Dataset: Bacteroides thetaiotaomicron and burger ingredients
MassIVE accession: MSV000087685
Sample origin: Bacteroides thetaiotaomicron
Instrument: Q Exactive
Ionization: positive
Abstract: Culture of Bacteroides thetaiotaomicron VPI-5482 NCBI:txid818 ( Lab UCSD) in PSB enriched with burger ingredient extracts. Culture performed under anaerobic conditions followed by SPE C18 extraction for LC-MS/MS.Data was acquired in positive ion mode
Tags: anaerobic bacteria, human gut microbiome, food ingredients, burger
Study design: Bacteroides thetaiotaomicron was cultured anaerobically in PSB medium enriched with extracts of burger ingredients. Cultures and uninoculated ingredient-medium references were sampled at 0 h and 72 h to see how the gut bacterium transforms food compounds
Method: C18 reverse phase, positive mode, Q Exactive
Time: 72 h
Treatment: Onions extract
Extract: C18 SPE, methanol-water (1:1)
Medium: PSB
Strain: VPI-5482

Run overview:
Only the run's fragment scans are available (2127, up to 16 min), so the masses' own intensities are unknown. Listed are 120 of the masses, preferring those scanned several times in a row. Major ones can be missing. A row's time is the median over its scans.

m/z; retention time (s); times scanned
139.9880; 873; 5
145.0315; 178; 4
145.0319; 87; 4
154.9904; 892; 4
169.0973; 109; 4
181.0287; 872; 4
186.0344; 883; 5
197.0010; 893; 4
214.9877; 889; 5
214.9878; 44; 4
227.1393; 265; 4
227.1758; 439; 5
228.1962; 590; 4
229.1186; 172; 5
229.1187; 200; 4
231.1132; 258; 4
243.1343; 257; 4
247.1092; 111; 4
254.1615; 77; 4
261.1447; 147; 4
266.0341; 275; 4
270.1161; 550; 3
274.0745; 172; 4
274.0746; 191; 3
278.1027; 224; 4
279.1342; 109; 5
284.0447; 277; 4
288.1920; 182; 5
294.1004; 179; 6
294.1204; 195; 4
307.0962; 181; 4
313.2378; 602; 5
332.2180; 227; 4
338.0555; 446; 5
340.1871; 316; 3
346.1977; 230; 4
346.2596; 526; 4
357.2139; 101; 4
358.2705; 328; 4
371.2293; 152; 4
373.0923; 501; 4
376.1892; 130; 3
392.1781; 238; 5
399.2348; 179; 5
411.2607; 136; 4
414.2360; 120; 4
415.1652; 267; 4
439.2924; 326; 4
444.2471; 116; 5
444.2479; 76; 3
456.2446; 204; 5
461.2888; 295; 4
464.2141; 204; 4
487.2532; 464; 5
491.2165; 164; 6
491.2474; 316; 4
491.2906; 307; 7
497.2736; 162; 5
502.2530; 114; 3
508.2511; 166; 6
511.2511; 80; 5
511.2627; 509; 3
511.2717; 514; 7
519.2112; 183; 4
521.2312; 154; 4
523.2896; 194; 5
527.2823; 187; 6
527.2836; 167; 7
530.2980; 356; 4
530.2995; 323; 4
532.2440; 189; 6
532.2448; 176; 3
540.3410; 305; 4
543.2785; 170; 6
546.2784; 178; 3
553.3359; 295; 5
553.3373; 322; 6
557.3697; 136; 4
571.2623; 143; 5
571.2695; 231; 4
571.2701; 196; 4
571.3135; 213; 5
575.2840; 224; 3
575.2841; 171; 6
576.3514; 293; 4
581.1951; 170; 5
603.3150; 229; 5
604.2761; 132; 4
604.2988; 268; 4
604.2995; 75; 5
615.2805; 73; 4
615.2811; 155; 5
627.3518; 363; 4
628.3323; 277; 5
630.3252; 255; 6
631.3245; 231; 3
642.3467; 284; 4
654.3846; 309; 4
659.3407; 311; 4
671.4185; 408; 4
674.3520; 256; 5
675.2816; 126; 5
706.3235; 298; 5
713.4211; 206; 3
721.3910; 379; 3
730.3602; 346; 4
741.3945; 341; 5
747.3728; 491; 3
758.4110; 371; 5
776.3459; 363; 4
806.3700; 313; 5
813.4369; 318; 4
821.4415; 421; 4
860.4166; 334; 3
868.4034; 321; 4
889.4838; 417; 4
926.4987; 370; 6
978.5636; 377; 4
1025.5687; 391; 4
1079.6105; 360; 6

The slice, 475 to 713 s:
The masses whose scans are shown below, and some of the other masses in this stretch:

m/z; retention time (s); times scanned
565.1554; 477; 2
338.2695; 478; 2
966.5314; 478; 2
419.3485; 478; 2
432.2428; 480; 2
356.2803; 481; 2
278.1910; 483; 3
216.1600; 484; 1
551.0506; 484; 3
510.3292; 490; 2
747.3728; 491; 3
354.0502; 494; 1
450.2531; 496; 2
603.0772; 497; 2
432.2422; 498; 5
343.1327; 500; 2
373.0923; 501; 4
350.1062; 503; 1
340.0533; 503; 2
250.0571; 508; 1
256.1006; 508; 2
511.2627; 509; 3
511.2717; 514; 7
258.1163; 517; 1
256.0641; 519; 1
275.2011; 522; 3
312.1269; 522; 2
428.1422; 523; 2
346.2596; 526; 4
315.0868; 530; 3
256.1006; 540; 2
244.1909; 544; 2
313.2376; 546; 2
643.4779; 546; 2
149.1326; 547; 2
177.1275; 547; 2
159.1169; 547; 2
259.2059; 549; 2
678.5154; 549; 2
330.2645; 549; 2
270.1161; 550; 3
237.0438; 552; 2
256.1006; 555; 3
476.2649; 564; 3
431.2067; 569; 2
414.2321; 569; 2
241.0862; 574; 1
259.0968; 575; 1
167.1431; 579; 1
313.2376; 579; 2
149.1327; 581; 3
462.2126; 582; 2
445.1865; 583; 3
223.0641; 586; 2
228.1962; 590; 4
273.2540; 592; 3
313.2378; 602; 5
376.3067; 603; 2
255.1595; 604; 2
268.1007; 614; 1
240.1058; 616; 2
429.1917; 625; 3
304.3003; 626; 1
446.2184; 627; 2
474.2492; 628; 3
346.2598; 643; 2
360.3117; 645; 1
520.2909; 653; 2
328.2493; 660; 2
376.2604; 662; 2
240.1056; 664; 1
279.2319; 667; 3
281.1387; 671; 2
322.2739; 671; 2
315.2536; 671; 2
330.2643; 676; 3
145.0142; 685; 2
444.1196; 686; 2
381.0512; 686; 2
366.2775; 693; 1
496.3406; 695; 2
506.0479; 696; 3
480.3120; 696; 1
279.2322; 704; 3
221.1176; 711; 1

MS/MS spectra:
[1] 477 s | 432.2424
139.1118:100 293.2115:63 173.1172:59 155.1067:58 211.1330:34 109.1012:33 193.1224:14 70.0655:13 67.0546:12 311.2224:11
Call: Best ion formula, uncertain: C21H38NO6S+. Another ion of the same compound would help confirm this. Confidence 0.85.

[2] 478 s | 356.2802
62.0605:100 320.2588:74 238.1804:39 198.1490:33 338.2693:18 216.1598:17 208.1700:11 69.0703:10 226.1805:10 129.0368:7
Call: Fragments: 320.2588 C20H34NO2+, 62.0605 C2H8NO+. Ion C20H38NO4+, likely [M+H]+ of C20H37NO4; structure open. Confidence 0.90.

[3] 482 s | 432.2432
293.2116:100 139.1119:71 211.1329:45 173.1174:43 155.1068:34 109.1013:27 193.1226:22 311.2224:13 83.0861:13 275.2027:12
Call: Best ion formula, uncertain: C21H38NO6S+. Confidence 0.50.

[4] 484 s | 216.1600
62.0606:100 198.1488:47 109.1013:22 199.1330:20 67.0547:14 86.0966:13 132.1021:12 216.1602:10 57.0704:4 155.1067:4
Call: Composition C11H22NO3+; not identified further. Confidence 1.00.

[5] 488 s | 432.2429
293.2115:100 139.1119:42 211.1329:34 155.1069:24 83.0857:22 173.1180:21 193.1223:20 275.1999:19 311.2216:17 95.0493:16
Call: Best ion formula, uncertain: C21H38NO6S+. Confidence 0.50.

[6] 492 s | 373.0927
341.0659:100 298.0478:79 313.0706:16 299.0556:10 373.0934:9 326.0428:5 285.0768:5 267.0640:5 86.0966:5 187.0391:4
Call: Losses from the precursor: CH4O to 341.0659, C2H4O2 to 313.0706. Ion C19H17O8+, likely [M+H]+ of C19H16O8; structure open. Confidence 0.82.

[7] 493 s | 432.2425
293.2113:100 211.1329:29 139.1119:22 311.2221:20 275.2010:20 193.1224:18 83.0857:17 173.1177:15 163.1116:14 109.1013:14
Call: Assigned product ions: 293.2113 C18H29O3+, 211.1329 C12H19O3+, 139.1119 C9H15O+. Best ion formula, uncertain: C21H38NO6S+. Confidence 0.50.

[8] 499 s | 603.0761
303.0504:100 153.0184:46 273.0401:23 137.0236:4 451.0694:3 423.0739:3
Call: Best ion formula, uncertain: C30H19O14+. Confidence 0.65.
Chance of each structure for C30H18O14 [M+H]+: O=C1c2c(O)cc(O)cc2OC2(c3ccc(O)c(O)c3)Oc3ccc(-c4oc5cc(O)cc(O)c5c(=O)c4O)cc3OC12O, p=0.43; O=C1c2c(O)cc(O)cc2OC2(c3ccc(O)c(O)c3)Oc3cc(-c4oc5cc(O)cc(O)c5c(=O)c4O)ccc3OC12O, p=0.09; other, p=0.48

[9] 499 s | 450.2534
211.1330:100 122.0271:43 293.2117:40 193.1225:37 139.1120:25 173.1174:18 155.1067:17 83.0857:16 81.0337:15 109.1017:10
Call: Ion C21H40NO7S+, likely [M+H]+ of C21H39NO7S; structure open. Confidence 0.98.

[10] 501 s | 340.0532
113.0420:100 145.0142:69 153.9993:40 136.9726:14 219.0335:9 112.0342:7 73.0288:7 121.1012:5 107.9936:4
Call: Losses from the precursor: C8H13NO5 to 136.9726. Low-mass fragments fit 73.0288 C3H5O2+.

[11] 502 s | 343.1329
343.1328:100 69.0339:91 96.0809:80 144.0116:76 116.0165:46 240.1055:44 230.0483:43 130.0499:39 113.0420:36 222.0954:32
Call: Fragments: 96.0809 C6H10N+, 69.0339 C4H5O+. Best ion formula, uncertain: C15H23N2O5S+. Confidence 0.89.

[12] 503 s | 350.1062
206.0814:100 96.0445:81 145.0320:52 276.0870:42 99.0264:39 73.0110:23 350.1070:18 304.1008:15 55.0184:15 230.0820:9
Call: Peaks explained: 276.0870 C14H14NO5+, 206.0814 C11H12NO3+, 145.0320 C6H9O2S+, 99.0264 C5H7S+, 96.0445 C5H6NO+, 73.0110 C3H5S+. Ion C17H20NO5S+, likely [M+H]+ of C17H19NO5S; structure open. Confidence 0.70.
Chance of each structure for C17H19NO5S [M+H]+: C=CCSCC(NCc1cc(=O)oc2c(C)c(O)ccc12)C(=O)O (in silico), p=0.11; other, p=0.89

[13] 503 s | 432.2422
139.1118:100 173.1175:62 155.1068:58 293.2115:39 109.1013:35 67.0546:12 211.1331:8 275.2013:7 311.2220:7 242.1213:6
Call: Best ion formula, uncertain: C21H38NO6S+. Another ion of the same compound would help confirm this. Confidence 0.72.

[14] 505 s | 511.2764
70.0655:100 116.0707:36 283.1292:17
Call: Low-mass fragments fit 116.0707 C5H10NO2+, 70.0655 C4H8N+. Commonly read as 70.0655 (proline immonium), though other structures fit. Formula candidates: C24H39N4O8+, score 0.12.

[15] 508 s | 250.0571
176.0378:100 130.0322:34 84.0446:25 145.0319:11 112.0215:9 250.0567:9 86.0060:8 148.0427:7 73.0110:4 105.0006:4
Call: Fragment formulas: 176.0378 C6H10NO3S+, 145.0319 C6H9O2S+, 130.0322 C5H8NOS+, 112.0215 C5H6NS+, 86.0060 C3H4NS+, 84.0446 C4H6NO+. Formula only (level 4): C9H15NO3S2, [M+H]+.

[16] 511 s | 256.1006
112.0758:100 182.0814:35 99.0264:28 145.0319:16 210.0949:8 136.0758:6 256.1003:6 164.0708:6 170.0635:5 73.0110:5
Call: C12H18NO3S+ fits the precursor's mass; [M+H]+ of C12H17NO3S. Structure not assigned.

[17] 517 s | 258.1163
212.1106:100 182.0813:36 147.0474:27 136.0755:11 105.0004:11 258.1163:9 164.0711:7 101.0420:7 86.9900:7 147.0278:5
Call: Fragment formulas: 212.1106 C11H18NOS+, 182.0813 C9H12NO3+, 164.0711 C9H10NO2+, 147.0474 C6H11O2S+, 136.0755 C8H10NO+, 105.0004 C3H5O2S+. Ion C12H20NO3S+, likely [M+H]+ of C12H19NO3S; structure open. Confidence 0.82.

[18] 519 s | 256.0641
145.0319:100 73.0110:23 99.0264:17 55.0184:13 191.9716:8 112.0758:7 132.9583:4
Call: Fragments: 145.0319 C6H9O2S+, 73.0110 C3H5S+. Best ion formula, uncertain: C11H14NO4S+. Confidence 0.53.

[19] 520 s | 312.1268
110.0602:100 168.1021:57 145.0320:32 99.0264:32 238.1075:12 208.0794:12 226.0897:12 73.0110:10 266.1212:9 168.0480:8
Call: Ion C15H22NO4S+, likely [M+H]+ of C15H21NO4S; structure open. Confidence 0.76.

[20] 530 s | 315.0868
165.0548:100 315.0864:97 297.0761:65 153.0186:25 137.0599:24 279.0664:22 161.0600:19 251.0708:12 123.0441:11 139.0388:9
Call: Peaks explained: 297.0761 C17H13O5+, 165.0548 C9H9O3+, 153.0186 C7H5O4+, 137.0599 C8H9O2+. Composition C17H15O6+; not identified further. Confidence 1.00.
Chance of each structure for C17H14O6 [M+H]+: O=C1C(=Cc2cc(O)c(O)c(O)c2)CCc2cc(O)c(O)cc21, p=0.08; COc1cc2c(cc1O)C1(COc3cc(O)cc(O)c3C1=O)C2, p=0.03; other, p=0.89

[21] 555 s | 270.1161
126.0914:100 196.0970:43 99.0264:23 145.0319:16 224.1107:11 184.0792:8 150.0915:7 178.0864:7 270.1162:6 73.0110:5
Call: Ion C13H20NO3S+, likely [M+H]+ of C13H19NO3S; structure open. Confidence 0.82.

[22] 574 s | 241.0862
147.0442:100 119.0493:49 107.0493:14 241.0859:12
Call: Composition C15H13O3+; not identified further. Confidence 1.00.

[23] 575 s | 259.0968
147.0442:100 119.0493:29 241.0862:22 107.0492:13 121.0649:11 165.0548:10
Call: Composition C15H15O4+; not identified further. Confidence 1.00.

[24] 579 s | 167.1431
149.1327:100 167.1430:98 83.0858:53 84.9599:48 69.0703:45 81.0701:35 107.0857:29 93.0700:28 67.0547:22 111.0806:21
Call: Composition C11H19O+; not identified further. Confidence 1.00.

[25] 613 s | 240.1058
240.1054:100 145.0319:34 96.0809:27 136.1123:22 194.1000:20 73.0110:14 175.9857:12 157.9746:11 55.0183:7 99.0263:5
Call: Composition C12H18NO2S+; not identified further. Confidence 0.92.

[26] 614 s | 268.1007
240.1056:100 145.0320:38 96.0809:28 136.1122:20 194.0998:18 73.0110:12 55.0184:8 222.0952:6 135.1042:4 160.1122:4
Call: Assigned ions: 240.1056 C12H18NO2S+, 145.0320 C6H9O2S+, 136.1122 C9H14N+, 96.0809 C6H10N+. Formula only (level 4): C13H17NO3S, [M+H]+.

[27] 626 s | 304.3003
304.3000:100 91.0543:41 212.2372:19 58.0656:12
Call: Composition C21H38N+; not identified further. Confidence 1.00. Class: Benzene and substituted derivatives.

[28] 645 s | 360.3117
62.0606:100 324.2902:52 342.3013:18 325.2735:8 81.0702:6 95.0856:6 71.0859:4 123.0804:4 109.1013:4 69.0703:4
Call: Peaks explained: 324.2902 C20H38NO2+, 62.0606 C2H8NO+. Ion C20H42NO4+, likely [M+H]+ of C20H41NO4; structure open. Confidence 0.99.
Chance of each structure for C20H41NO4 [M+H]+: 9,10-dihydroxy-N-(2-hydroxyethyl)octadecanamide, CCCCCCCCC(O)C(O)CCCCCCCC(=O)NCCO, p=0.11; other, p=0.89

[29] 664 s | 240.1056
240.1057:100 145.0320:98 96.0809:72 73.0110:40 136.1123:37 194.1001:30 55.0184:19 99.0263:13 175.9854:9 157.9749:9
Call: Fragments: 194.1001 C11H16NS+, 145.0320 C6H9O2S+, 136.1123 C9H14N+, 96.0809 C6H10N+, 73.0110 C3H5S+, 55.0184 C3H3O+. Composition C12H18NO2S+; not identified further. Confidence 0.92. Class: Carboxylic acids and derivatives.

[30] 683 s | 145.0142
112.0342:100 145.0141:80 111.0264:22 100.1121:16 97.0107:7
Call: Assigned ions: 111.0264 C6H7S+, 97.0107 C5H5S+. Composition C6H9S2+; not identified further. Confidence 0.91.
Chance of each structure for C6H8S2 [M+H]+: CC1=CSSC=C1C (in silico), p=0.10; 2,4-dimethylthiophene-3-thiol, Cc1csc(C)c1S, p=0.07; 3,6-dimethyldithiine, CC1=CC=C(C)SS1, p=0.07; 3,4-dimethyldithiine, CC1=C(C)SSC=C1, p=0.07; other, p=0.69

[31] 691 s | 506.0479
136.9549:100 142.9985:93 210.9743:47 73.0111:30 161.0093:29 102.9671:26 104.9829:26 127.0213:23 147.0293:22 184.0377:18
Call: Low-mass fragments fit 147.0293 C5H7O5+.

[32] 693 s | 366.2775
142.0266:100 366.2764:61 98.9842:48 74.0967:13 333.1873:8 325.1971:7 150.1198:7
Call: Ion C18H41NO4P+, likely [M+H]+ of C18H40NO4P; structure open. Confidence 0.98.
Chance of each structure for C18H40NO4P [M+H]+: 2-aminoethyl hexadecyl hydrogen phosphate, CCCCCCCCCCCCCCCCOP(=O)(O)OCCN, p=0.21; other, p=0.79

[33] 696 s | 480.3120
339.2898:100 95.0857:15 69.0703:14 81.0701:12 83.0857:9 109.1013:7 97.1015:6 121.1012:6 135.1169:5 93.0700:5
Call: Low-mass fragments fit 109.1013 C8H13+, 95.0857 C7H11+, 83.0857 C6H11+, 81.0701 C6H9+, 69.0703 C5H9+. Formula candidates: C30H42NO4+, score 0.72.

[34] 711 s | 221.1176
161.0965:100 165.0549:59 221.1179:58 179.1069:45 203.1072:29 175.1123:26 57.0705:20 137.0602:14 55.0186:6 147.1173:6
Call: Fragment formulas: 179.1069 C11H15O2+, 165.0549 C9H9O3+, 161.0965 C11H13O+. Composition C13H17O3+; not identified further. Confidence 1.00.

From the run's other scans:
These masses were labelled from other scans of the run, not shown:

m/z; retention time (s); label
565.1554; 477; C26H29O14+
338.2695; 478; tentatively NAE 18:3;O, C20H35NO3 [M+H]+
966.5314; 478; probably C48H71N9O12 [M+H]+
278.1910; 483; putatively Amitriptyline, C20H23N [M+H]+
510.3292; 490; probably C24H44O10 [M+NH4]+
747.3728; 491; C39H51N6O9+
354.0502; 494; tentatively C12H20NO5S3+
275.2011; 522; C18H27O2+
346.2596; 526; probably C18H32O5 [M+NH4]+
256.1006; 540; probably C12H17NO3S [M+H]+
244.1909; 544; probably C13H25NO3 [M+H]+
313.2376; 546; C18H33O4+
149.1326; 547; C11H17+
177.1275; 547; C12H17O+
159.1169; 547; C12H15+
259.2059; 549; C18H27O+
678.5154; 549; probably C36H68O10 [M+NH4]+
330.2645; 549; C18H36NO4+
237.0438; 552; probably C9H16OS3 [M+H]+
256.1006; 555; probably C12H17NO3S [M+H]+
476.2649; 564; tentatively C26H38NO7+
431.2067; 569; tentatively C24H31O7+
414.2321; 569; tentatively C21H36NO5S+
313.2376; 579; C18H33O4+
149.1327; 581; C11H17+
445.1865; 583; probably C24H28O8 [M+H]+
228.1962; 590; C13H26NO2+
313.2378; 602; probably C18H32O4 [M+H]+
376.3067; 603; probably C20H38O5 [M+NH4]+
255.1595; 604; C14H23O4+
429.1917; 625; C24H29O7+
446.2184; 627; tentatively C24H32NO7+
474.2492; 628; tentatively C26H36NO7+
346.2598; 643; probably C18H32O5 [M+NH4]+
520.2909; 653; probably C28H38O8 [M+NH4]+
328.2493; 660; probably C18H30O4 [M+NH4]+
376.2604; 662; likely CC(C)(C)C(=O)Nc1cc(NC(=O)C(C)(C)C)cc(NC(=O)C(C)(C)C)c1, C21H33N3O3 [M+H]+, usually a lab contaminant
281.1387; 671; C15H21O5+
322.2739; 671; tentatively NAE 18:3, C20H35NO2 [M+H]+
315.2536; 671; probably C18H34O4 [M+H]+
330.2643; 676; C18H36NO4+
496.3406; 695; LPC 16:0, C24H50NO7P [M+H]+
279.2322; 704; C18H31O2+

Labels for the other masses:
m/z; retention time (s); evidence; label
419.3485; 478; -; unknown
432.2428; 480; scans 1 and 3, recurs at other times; tentatively C21H38NO6S+ (perhaps background, or a peak's tail)
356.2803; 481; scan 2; probably C20H37NO4 [M+H]+
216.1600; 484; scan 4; C11H22NO3+
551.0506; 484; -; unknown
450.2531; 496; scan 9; probably C21H39NO7S [M+H]+
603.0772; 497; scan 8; tentatively C30H19O14+
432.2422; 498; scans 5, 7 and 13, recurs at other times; tentatively C21H38NO6S+ (perhaps background, or a peak's tail)
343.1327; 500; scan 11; tentatively C15H23N2O5S+
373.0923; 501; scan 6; probably C19H16O8 [M+H]+
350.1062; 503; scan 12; probably C17H19NO5S [M+H]+
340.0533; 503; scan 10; unknown
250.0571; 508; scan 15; probably C9H15NO3S2 [M+H]+
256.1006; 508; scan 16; probably C12H17NO3S [M+H]+
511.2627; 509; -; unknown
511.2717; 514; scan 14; unknown
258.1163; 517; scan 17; probably C12H19NO3S [M+H]+
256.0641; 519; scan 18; tentatively C11H14NO4S+
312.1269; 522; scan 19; probably C15H21NO4S [M+H]+
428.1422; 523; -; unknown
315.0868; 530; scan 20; C17H15O6+
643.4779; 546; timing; probably [M+H-H2O]+ of the molecule that gives 678.5154 (C36H68O10)
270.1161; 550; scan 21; probably C13H19NO3S [M+H]+
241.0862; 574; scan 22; C15H13O3+
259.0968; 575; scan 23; C15H15O4+
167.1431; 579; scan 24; C11H19O+
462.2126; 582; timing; probably [M+NH4]+ of the molecule that gives 445.1865 (C24H28O8)
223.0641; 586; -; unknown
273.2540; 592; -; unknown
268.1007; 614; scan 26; probably C13H17NO3S [M+H]+
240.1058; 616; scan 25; C12H18NO2S+
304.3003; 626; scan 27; C21H38N+
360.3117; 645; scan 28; probably C20H41NO4 [M+H]+
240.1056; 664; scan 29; C12H18NO2S+
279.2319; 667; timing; probably [M+H-2H2O]+ of the molecule that gives 315.2536 (C18H34O4)
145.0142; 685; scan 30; C6H9S2+
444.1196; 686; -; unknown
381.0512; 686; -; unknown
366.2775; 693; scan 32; probably C18H40NO4P [M+H]+
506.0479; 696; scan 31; unknown
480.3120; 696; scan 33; unknown
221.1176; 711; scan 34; C13H17O3+

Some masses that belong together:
- At 549 s, 2 masses probably come from one molecule, C36H68O10: 678.5154 [M+NH4]+ and 643.4779 [M+H-H2O]+.
- At 583 s, 2 masses probably come from one molecule, C24H28O8: 445.1865 [M+H]+ and 462.2126 [M+NH4]+.
- At 671 s, 2 masses probably come from one molecule, C18H34O4: 315.2536 [M+H]+ and 279.2319 [M+H-2H2O]+.